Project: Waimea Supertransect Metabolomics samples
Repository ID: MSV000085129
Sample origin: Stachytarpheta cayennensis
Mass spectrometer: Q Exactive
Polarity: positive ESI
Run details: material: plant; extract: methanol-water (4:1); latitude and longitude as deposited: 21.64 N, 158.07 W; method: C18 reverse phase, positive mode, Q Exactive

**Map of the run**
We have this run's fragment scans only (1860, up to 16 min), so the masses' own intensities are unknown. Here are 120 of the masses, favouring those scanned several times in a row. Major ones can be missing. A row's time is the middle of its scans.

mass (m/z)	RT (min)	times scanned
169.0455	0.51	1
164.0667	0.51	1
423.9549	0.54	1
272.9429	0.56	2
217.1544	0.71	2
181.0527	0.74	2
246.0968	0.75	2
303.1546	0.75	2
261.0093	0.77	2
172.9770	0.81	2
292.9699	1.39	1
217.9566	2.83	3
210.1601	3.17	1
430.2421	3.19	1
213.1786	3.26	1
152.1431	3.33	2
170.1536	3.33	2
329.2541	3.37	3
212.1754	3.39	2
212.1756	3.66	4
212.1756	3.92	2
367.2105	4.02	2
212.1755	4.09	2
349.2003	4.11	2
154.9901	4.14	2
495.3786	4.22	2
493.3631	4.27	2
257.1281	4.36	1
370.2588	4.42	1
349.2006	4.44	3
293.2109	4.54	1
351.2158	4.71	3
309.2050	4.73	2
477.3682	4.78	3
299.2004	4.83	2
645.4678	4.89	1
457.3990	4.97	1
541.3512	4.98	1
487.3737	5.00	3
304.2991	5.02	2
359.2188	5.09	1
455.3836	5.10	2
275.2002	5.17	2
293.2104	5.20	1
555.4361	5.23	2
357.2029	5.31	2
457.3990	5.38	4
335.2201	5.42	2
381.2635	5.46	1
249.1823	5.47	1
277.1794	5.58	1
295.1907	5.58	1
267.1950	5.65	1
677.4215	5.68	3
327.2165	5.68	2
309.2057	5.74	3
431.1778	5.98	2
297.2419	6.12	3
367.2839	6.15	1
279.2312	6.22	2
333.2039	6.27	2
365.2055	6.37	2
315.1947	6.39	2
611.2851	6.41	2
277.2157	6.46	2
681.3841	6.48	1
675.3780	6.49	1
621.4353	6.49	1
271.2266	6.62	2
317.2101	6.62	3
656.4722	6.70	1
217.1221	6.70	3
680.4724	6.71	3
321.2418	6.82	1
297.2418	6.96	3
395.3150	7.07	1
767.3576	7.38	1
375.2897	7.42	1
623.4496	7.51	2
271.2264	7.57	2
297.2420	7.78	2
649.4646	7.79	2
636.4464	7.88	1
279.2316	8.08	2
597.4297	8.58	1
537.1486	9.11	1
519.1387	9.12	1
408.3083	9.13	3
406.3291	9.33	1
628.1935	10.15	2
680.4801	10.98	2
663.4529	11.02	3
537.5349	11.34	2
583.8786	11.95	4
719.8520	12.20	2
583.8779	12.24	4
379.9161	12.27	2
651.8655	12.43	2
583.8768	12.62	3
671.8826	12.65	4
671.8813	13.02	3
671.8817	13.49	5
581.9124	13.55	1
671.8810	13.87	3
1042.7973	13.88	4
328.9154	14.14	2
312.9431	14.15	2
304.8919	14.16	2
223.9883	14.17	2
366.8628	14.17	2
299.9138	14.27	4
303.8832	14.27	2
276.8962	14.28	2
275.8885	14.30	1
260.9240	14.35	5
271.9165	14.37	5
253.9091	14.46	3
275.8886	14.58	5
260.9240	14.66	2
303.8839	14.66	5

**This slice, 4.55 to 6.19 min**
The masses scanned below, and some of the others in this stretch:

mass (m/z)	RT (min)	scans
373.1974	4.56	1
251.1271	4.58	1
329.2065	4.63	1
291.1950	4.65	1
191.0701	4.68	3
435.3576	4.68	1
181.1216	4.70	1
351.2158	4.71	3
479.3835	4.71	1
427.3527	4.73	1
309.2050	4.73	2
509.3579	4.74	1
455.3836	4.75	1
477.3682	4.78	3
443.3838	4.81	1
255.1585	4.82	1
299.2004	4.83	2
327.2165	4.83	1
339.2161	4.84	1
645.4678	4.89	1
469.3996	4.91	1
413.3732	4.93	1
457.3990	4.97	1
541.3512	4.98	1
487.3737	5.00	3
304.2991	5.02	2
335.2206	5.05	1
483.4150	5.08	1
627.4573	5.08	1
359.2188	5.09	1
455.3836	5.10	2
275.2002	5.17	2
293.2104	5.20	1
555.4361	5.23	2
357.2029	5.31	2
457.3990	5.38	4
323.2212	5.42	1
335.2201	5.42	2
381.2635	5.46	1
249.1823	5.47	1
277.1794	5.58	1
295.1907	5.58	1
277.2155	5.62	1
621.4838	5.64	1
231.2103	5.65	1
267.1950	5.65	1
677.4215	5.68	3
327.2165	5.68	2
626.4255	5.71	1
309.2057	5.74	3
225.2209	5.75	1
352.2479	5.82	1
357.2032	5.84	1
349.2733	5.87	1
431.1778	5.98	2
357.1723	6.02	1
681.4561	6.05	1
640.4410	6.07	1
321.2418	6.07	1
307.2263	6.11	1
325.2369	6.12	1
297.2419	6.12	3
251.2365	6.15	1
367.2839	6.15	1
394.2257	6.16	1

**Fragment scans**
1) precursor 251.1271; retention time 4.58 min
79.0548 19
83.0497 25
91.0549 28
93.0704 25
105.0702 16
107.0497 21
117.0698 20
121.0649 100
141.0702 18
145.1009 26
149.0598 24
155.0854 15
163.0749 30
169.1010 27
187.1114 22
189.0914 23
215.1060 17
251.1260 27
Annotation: Ion formula C14H19O4+; adduct and structure open.
Peak formulas, by exact mass:
  79.0548 = C6H7+
  83.0497 = C5H7O+
  91.0549 = C7H7+
  93.0704 = C7H9+
  105.0702 = C8H9+
  107.0497 = C7H7O+
  117.0698 = C9H9+
  121.0649 = C8H9O+
  141.0702 = C11H9+
  145.1009 = C11H13+
  149.0598 = C9H9O2+
  155.0854 = C12H11+
  163.0749 = C10H11O2+ (C4H8O2 lost)
  169.1010 = C13H13+
  187.1114 = C13H15O+ (CH2O2 + H2O lost)
  189.0914 = C12H13O2+ (C2H6O2 lost)
  215.1060 = C14H15O2+ (2 H2O lost)
  251.1260 = precursor

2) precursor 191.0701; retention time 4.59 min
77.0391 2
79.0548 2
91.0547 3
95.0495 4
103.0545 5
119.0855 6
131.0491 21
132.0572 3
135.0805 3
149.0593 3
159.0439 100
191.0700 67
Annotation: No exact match. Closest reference: Sinapyl alcohol, COc1cc(C=CCO)cc(OC)c1O ([M+H-H2O]+ 193.0859), shifted by -2.0157 (-H2). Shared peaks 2, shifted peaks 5. Ion formula C11H11O3+. The scaffold is a hypothesis.
Peak formulas, by exact mass:
  77.0391 = C6H5+
  79.0548 = C6H7+
  91.0547 = C7H7+
  95.0495 = C6H7O+ (C5H4O2 lost)
  103.0545 = C8H7+ (C3H4O3 lost)
  119.0855 = C9H11+ (C2O3 lost)
  131.0491 = C9H7O+ (C2H4O2 lost)
  135.0805 = C9H11O+ (C2O2 lost)
  149.0593 = C9H9O2+ (C2H2O lost)
  159.0439 = C10H7O2+ (CH4O lost)
  191.0700 = precursor

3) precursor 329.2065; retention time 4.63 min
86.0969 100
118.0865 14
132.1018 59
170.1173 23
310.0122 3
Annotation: Ion C16H29N2O5+, likely [M+H]+ of C16H28N2O5; structure open. Likely class: Carboxylic acids and derivatives.
Peak formulas, by exact mass:
  86.0969 = C5H12N+
  118.0865 = C5H12NO2+
  132.1018 = C6H14NO2+
  170.1173 = C9H16NO2+
Structure candidates for C16H28N2O5 [M+H]+, most likely first:
  CC(=O)CC(=O)NC(CC(C)C)C(=O)NC(CC(C)C)C(=O)O: 0.35
  none of these: 0.65

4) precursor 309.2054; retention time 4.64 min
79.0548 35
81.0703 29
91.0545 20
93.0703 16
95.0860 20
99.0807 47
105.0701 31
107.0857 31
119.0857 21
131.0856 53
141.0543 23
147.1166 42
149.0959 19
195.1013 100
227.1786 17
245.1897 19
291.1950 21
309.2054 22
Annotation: Ion formula C18H29O4+; adduct and structure open.
Peak formulas, by exact mass:
  79.0548 = C6H7+
  81.0703 = C6H9+
  91.0545 = C7H7+
  93.0703 = C7H9+
  95.0860 = C7H11+
  99.0807 = C6H11O+
  105.0701 = C8H9+
  107.0857 = C8H11+
  119.0857 = C9H11+
  131.0856 = C10H11+
  141.0543 = C7H9O3+
  147.1166 = C11H15+
  149.0959 = C10H13O+
  195.1013 = C11H15O3+
  245.1897 = C17H25O+ (CH2O2 + H2O lost)
  291.1950 = C18H27O3+ (H2O lost)
  309.2054 = precursor

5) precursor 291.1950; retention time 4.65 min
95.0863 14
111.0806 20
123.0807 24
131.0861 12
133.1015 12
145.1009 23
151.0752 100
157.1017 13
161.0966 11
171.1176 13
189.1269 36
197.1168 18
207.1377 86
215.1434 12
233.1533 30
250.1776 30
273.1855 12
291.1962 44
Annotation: Ion formula C18H27O3+; adduct and structure open.
Peak formulas, by exact mass:
  95.0863 = C7H11+
  111.0806 = C7H11O+
  123.0807 = C8H11O+
  131.0861 = C10H11+
  133.1015 = C10H13+
  145.1009 = C11H13+
  151.0752 = C9H11O2+
  157.1017 = C12H13+
  161.0966 = C11H13O+
  171.1176 = C13H15+
  189.1269 = C13H17O+
  197.1168 = C11H17O3+ (C7H10 lost)
  207.1377 = C13H19O2+ (C5H8O lost)
  215.1434 = C15H19O+ (C3H8O2 lost)
  233.1533 = C15H21O2+ (C3H6O lost)
  273.1855 = C18H25O2+ (H2O lost)
  291.1962 = precursor

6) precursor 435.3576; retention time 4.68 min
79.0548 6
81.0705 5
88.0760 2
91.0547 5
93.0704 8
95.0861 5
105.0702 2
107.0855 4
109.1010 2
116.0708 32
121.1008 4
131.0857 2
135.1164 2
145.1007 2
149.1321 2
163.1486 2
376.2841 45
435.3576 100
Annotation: Ion formula C26H47N2O3+; adduct and structure open.
Peak formulas, by exact mass:
  79.0548 = C6H7+
  81.0705 = C6H9+
  88.0760 = C4H10NO+
  91.0547 = C7H7+
  93.0704 = C7H9+
  95.0861 = C7H11+
  107.0855 = C8H11+
  109.1010 = C8H13+
  116.0708 = C5H10NO2+
  121.1008 = C9H13+
  145.1007 = C11H13+
  149.1321 = C11H17+
  376.2841 = C23H38NO3+ (C3H9N lost)
  435.3576 = precursor

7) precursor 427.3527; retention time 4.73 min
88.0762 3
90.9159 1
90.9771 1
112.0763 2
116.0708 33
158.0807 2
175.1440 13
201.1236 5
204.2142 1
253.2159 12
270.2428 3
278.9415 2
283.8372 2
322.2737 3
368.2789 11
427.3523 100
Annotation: Ion formula C24H47N2O4+; adduct and structure open. Likely class: Carboxylic acids and derivatives.
Peak formulas, by exact mass:
  88.0762 = C4H10NO+
  112.0763 = C6H10NO+
  116.0708 = C5H10NO2+
  158.0807 = C7H12NO3+
  175.1440 = C8H19N2O2+
  201.1236 = C9H17N2O3+
  253.2159 = C16H29O2+
  270.2428 = C16H32NO2+
  322.2737 = C20H36NO2+
  368.2789 = C21H38NO4+ (C3H9N lost)
  427.3523 = precursor

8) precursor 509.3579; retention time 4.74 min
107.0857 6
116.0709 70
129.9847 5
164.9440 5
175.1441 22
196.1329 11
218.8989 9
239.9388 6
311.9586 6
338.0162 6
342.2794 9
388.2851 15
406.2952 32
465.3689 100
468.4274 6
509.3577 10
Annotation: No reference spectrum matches. Tentative formulas, best first: C28H49N2O6+, score 0.73. If C28H49N2O6+: assigned ions: 465.3689 C27H49N2O4+, 406.2952 C24H40NO4+, 388.2851 C24H38NO3+, 342.2794 C23H36NO+, 196.1329 C11H18NO2+, 175.1441 C8H19N2O2+, 116.0709 C5H10NO2+, 107.0857 C8H11+. Mass differences fit CO2 to 465.3689.

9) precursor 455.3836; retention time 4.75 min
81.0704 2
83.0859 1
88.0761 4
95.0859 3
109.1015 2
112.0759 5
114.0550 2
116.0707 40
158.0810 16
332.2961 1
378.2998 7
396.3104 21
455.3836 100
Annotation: Ion formula C26H51N2O4+; adduct and structure open. Likely class: Carboxylic acids and derivatives.
Peak formulas, by exact mass:
  81.0704 = C6H9+
  88.0761 = C4H10NO+
  95.0859 = C7H11+
  112.0759 = C6H10NO+
  116.0707 = C5H10NO2+
  158.0810 = C7H12NO3+
  378.2998 = C23H40NO3+
  396.3104 = C23H42NO4+ (C3H9N lost)
  455.3836 = precursor

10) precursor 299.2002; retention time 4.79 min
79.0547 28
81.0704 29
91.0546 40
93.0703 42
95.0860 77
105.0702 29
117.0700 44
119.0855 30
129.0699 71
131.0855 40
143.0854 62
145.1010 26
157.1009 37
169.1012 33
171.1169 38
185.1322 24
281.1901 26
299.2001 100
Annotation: Ion formula C20H27O2+; adduct and structure open.
Peak formulas, by exact mass:
  79.0547 = C6H7+
  81.0704 = C6H9+
  91.0546 = C7H7+
  93.0703 = C7H9+
  95.0860 = C7H11+
  105.0702 = C8H9+
  117.0700 = C9H9+
  119.0855 = C9H11+
  129.0699 = C10H9+
  131.0855 = C10H11+
  143.0854 = C11H11+
  145.1010 = C11H13+
  157.1009 = C12H13+
  169.1012 = C13H13+
  171.1169 = C13H15+
  185.1322 = C14H17+
  281.1901 = C20H25O+ (H2O lost)
  299.2001 = precursor

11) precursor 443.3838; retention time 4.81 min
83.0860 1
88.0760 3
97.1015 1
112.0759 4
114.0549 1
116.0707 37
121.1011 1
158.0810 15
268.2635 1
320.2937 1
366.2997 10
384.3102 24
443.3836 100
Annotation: Level 4: C25H50N2O4 | [M+H]+.
Peak formulas, by exact mass:
  88.0760 = C4H10NO+
  112.0759 = C6H10NO+
  116.0707 = C5H10NO2+
  158.0810 = C7H12NO3+
  366.2997 = C22H40NO3+
  384.3102 = C22H42NO4+ (C3H9N lost)
  443.3836 = precursor

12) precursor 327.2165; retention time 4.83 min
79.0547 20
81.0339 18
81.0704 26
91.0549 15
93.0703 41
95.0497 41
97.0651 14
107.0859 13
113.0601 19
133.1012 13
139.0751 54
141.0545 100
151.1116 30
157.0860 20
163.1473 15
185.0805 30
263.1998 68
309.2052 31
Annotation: Ion C18H31O5+, likely [M+H]+ of C18H30O5; structure open.
Peak formulas, by exact mass:
  79.0547 = C6H7+
  81.0339 = C5H5O+
  81.0704 = C6H9+
  91.0549 = C7H7+
  93.0703 = C7H9+
  95.0497 = C6H7O+
  97.0651 = C6H9O+
  107.0859 = C8H11+
  113.0601 = C6H9O2+
  133.1012 = C10H13+
  139.0751 = C8H11O2+
  141.0545 = C7H9O3+
  151.1116 = C10H15O+
  157.0860 = C8H13O3+
  163.1473 = C12H19+
  185.0805 = C9H13O4+
  263.1998 = C17H27O2+ (CH2O2 + H2O lost)
  309.2052 = C18H29O4+ (H2O lost)

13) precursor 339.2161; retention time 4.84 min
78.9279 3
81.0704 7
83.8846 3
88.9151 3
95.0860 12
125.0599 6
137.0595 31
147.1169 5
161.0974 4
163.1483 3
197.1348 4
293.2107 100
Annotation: Ion C19H31O5+, likely [M+H]+ of C19H30O5; structure open.
Peak formulas, by exact mass:
  81.0704 = C6H9+
  95.0860 = C7H11+
  125.0599 = C7H9O2+
  137.0595 = C8H9O2+
  147.1169 = C11H15+
  293.2107 = C18H29O3+ (CH2O2 lost)

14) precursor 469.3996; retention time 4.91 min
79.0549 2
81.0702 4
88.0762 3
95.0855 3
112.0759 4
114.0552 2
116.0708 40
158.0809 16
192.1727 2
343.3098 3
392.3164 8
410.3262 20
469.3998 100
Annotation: Ion C27H53N2O4+; neutral C27H52N2O4, RDBE 3; structure open.
Peak formulas, by exact mass:
  79.0549 = C6H7+
  81.0702 = C6H9+
  88.0762 = C4H10NO+
  95.0855 = C7H11+
  112.0759 = C6H10NO+
  114.0552 = C5H8NO2+
  116.0708 = C5H10NO2+
  158.0809 = C7H12NO3+
  392.3164 = C24H42NO3+
  410.3262 = C24H44NO4+ (C3H9N lost)
  469.3998 = precursor

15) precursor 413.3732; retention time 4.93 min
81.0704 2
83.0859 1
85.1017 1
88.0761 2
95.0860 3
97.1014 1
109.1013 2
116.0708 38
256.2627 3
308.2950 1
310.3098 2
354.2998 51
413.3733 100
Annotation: Ion formula C24H49N2O3+; adduct and structure open. Likely class: Carboxylic acids and derivatives.
Peak formulas, by exact mass:
  81.0704 = C6H9+
  95.0860 = C7H11+
  116.0708 = C5H10NO2+
  354.2998 = C21H40NO3+ (C3H9N lost)
  413.3733 = precursor
Structure candidates for C24H49N2O3 [M]+, most likely first:
  [1-carboxy-2-(hexadecanoylamino)butyl]-trimethylazanium, CCCCCCCCCCCCCCCC(=O)NC(CC)C(C(=O)O)[N+](C)(C)C: 0.45
  CCCCCCCCCCCCCCCC(=O)NCCCC(C(=O)O)[N+](C)(C)C (in silico): 0.03
  none of these: 0.52

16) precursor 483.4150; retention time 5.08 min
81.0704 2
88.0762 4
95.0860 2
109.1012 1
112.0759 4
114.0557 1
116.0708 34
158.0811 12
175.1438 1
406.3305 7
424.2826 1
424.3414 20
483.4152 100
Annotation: Ion formula probably C28H55N2O4+. Likely class: Carboxylic acids and derivatives.
Peak formulas, by exact mass:
  81.0704 = C6H9+
  88.0762 = C4H10NO+
  95.0860 = C7H11+
  112.0759 = C6H10NO+
  116.0708 = C5H10NO2+
  158.0811 = C7H12NO3+
  406.3305 = C25H44NO3+
  424.3414 = C25H46NO4+ (C3H9N lost)
  483.4152 = precursor

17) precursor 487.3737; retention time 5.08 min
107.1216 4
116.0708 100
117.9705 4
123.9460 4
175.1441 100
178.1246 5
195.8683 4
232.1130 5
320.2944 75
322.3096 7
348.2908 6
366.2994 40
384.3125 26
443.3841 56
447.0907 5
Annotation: Ion formula C26H51N2O6+; adduct and structure open. Likely class: Carboxylic acids and derivatives.
Peak formulas, by exact mass:
  116.0708 = C5H10NO2+
  175.1441 = C8H19N2O2+
  320.2944 = C21H38NO+
  322.3096 = C21H40NO+
  366.2994 = C22H40NO3+
  384.3125 = C22H42NO4+
  443.3841 = C25H51N2O4+ (CO2 lost)

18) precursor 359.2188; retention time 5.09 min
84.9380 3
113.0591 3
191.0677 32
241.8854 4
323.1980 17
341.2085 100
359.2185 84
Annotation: Ion formula C20H32NaO4+; adduct and structure open.
Peak formulas, by exact mass:
  191.0677 = C9H12NaO3+
  341.2085 = C20H30NaO3+ (H2O lost)
  359.2185 = precursor

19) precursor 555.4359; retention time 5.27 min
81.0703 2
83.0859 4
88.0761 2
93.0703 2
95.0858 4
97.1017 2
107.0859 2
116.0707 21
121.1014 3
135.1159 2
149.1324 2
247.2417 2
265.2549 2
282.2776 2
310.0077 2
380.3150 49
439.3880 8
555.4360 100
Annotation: Ion formula C31H59N2O6+; adduct and structure open. Likely class: Carboxylic acids and derivatives.
Peak formulas, by exact mass:
  81.0703 = C6H9+
  83.0859 = C6H11+
  88.0761 = C4H10NO+
  95.0858 = C7H11+
  97.1017 = C7H13+
  116.0707 = C5H10NO2+
  121.1014 = C9H13+
  380.3150 = C23H42NO3+
  555.4360 = precursor

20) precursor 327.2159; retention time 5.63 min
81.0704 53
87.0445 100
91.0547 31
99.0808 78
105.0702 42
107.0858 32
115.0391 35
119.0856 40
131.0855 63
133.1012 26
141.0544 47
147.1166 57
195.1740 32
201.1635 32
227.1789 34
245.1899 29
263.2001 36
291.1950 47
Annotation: Ion formula probably C18H31O5+.
Peak formulas, by exact mass:
  81.0704 = C6H9+
  87.0445 = C4H7O2+
  91.0547 = C7H7+
  99.0808 = C6H11O+
  105.0702 = C8H9+
  107.0858 = C8H11+
  115.0391 = C5H7O3+
  119.0856 = C9H11+
  131.0855 = C10H11+
  133.1012 = C10H13+
  141.0544 = C7H9O3+
  147.1166 = C11H15+
  195.1740 = C13H23O+
  201.1635 = C15H21+
  227.1789 = C17H23+
  245.1899 = C17H25O+
  263.2001 = C17H27O2+ (CH2O2 + H2O lost)
  291.1950 = C18H27O3+ (2 H2O lost)

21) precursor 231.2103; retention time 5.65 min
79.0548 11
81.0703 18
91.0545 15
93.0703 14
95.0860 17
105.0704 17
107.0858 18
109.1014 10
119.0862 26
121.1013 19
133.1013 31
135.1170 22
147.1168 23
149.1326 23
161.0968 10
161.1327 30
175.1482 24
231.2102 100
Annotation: Ion formula C17H27+; adduct and structure open.
Peak formulas, by exact mass:
  79.0548 = C6H7+
  81.0703 = C6H9+
  91.0545 = C7H7+
  93.0703 = C7H9+
  95.0860 = C7H11+
  105.0704 = C8H9+
  107.0858 = C8H11+
  109.1014 = C8H13+
  119.0862 = C9H11+
  121.1013 = C9H13+
  133.1013 = C10H13+ (C7H14 lost)
  135.1170 = C10H15+ (C7H12 lost)
  147.1168 = C11H15+ (C6H12 lost)
  149.1326 = C11H17+ (C6H10 lost)
  161.1327 = C12H17+ (C5H10 lost)
  175.1482 = C13H19+ (C4H8 lost)
  231.2102 = precursor

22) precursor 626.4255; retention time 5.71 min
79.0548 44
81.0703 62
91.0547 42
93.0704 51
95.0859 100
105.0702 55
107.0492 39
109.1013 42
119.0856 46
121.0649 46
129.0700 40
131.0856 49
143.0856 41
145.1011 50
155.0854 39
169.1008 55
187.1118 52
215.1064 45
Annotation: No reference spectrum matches. Tentative formulas, best first: C34H60NO9+, score 0.77. If C34H60NO9+: assigned ions: 215.1064 C14H15O2+, 187.1118 C13H15O+, 169.1008 C13H13+, 155.0854 C12H11+, 145.1011 C11H13+, 143.0856 C11H11+, 131.0856 C10H11+, 129.0700 C10H9+, 121.0649 C8H9O+, 119.0856 C9H11+, 109.1013 C8H13+, 107.0492 C7H7O+, 105.0702 C8H9+, 95.0859 C7H11+, 93.0704 C7H9+, 91.0547 C7H7+, 81.0703 C6H9+, 79.0548 C6H7+.

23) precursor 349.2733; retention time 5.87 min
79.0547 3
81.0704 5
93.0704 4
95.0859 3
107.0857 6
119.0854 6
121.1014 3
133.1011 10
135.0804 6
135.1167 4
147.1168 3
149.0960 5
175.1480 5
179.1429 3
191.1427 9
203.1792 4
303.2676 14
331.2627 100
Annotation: Ion formula C22H37O3+; adduct and structure open.
Peak formulas, by exact mass:
  81.0704 = C6H9+
  107.0857 = C8H11+
  119.0854 = C9H11+
  133.1011 = C10H13+
  135.0804 = C9H11O+
  149.0960 = C10H13O+
  175.1480 = C13H19+
  191.1427 = C13H19O+
  303.2676 = C21H35O+ (CH2O2 lost)
  331.2627 = C22H35O2+ (H2O lost)
Structure candidates for C22H36O3 [M+H]+, most likely first:
  CC=Cc1oc(CCCCCCCCCCCCC(=O)O)c(C)c1C (in silico): 0.06
  CCCC=Cc1oc(CCCCCCCCCCC(=O)O)c(C)c1C: 0.06
  none of these: 0.88

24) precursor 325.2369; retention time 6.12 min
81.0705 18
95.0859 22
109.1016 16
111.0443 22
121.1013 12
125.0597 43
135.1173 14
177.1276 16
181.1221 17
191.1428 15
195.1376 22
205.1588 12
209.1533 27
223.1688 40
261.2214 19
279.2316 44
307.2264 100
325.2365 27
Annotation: Ion C19H33O4+, likely [M+H]+ of C19H32O4; structure open.
Peak formulas, by exact mass:
  81.0705 = C6H9+
  95.0859 = C7H11+
  109.1016 = C8H13+
  111.0443 = C6H7O2+
  121.1013 = C9H13+
  125.0597 = C7H9O2+
  135.1173 = C10H15+
  177.1276 = C12H17O+
  181.1221 = C11H17O2+
  191.1428 = C13H19O+
  195.1376 = C12H19O2+
  205.1588 = C14H21O+
  209.1533 = C13H21O2+
  223.1688 = C14H23O2+
  261.2214 = C18H29O+ (CH2O2 + H2O lost)
  279.2316 = C18H31O2+ (CH2O2 lost)
  307.2264 = C19H31O3+ (H2O lost)
  325.2365 = precursor

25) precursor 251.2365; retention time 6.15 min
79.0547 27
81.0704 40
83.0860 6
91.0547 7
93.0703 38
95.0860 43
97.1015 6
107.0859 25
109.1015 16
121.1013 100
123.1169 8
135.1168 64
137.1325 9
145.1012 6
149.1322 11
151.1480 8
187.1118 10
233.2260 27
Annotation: Ion formula C17H31O+; adduct and structure open.
Peak formulas, by exact mass:
  79.0547 = C6H7+
  81.0704 = C6H9+
  83.0860 = C6H11+
  91.0547 = C7H7+
  93.0703 = C7H9+
  95.0860 = C7H11+
  97.1015 = C7H13+
  107.0859 = C8H11+
  109.1015 = C8H13+
  121.1013 = C9H13+
  123.1169 = C9H15+
  135.1168 = C10H15+
  137.1325 = C10H17+
  149.1322 = C11H17+
  151.1480 = C11H19+
  233.2260 = C17H29+ (H2O lost)

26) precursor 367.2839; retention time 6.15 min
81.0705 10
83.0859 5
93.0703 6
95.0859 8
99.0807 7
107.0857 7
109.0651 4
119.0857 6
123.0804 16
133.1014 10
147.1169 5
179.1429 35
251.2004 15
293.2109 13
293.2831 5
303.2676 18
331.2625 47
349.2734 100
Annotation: Ion C22H39O4+, likely [M+H]+ of C22H38O4; structure open.
Peak formulas, by exact mass:
  81.0705 = C6H9+
  83.0859 = C6H11+
  93.0703 = C7H9+
  95.0859 = C7H11+
  99.0807 = C6H11O+
  107.0857 = C8H11+
  109.0651 = C7H9O+
  119.0857 = C9H11+
  123.0804 = C8H11O+
  133.1014 = C10H13+
  147.1169 = C11H15+
  179.1429 = C12H19O+
  251.2004 = C16H27O2+
  293.2109 = C18H29O3+ (C4H10O lost)
  303.2676 = C21H35O+ (CH2O2 + H2O lost)
  331.2625 = C22H35O2+ (2 H2O lost)
  349.2734 = C22H37O3+ (H2O lost)

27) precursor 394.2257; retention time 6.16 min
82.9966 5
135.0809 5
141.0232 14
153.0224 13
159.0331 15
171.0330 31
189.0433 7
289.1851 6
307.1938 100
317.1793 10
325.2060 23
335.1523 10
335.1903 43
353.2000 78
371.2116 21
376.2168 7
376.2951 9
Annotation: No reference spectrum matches. Formula: undetermined. Small ions: 135.0809 C9H11O+.

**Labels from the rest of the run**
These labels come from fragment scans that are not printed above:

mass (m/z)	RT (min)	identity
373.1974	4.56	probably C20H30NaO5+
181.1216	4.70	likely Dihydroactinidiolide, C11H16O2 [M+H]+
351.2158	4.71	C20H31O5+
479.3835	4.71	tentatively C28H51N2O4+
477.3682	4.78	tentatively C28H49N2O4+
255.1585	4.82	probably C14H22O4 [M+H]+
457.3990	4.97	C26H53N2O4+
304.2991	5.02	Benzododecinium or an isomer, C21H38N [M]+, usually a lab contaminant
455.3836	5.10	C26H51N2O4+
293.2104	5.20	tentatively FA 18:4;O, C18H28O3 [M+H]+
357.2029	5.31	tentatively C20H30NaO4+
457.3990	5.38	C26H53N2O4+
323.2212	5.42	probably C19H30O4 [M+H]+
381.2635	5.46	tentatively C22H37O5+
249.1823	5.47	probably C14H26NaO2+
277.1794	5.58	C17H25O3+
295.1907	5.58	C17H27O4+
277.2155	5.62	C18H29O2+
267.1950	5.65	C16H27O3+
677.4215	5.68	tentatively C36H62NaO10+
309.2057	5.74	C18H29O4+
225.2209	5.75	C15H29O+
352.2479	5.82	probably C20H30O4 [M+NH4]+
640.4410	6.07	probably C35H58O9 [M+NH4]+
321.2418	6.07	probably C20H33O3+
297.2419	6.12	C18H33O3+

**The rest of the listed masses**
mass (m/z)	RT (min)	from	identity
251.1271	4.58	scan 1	C14H19O4+
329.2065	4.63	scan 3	probably C16H28N2O5 [M+H]+
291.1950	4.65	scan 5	C18H27O3+
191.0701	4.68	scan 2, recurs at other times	C11H11O3+ (perhaps background, or a peak's tail)
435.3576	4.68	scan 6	C26H47N2O3+
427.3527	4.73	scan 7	C24H47N2O4+
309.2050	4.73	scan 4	C18H29O4+
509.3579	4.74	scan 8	unlabelled
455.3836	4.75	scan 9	C26H51N2O4+
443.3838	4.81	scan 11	probably C25H50N2O4 [M+H]+
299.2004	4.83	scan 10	C20H27O2+
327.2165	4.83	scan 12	probably C18H30O5 [M+H]+
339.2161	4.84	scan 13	probably C19H30O5 [M+H]+
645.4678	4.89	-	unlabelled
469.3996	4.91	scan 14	C27H53N2O4+
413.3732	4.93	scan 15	C24H49N2O3+
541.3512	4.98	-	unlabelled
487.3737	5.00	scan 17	C26H51N2O6+
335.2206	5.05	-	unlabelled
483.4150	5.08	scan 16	tentatively C28H55N2O4+
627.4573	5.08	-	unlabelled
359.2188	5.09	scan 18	C20H32NaO4+
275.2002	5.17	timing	probably [M+H-H2O]+ of the molecule that gives 293.2104 (tentatively FA 18:4;O)
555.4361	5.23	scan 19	C31H59N2O6+
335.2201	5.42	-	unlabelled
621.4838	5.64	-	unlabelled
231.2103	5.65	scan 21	C17H27+
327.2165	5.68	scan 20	tentatively C18H31O5+
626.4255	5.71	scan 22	unlabelled
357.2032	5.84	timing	probably [M+Na]+ of the molecule that gives 352.2479 (C20H30O4)
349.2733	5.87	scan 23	C22H37O3+
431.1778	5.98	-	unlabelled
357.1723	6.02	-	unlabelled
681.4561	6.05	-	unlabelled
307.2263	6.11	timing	probably [M+H-H2O]+ of the molecule that gives 325.2369 (C19H32O4)
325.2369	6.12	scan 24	probably C19H32O4 [M+H]+
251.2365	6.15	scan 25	C17H31O+
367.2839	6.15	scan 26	probably C22H38O4 [M+H]+
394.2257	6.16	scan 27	unlabelled

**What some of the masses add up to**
- At 5.20 min, 2 masses probably come from one molecule, tentatively FA 18:4;O (C18H28O3): 293.2104 [M+H]+ and 275.2002 [M+H-H2O]+.
- At 5.82 min, 2 masses probably come from one molecule, C20H30O4: 352.2479 [M+NH4]+ and 357.2032 [M+Na]+.
- At 6.12 min, 2 masses probably come from one molecule, C19H32O4: 325.2369 [M+H]+ and 307.2263 [M+H-H2O]+.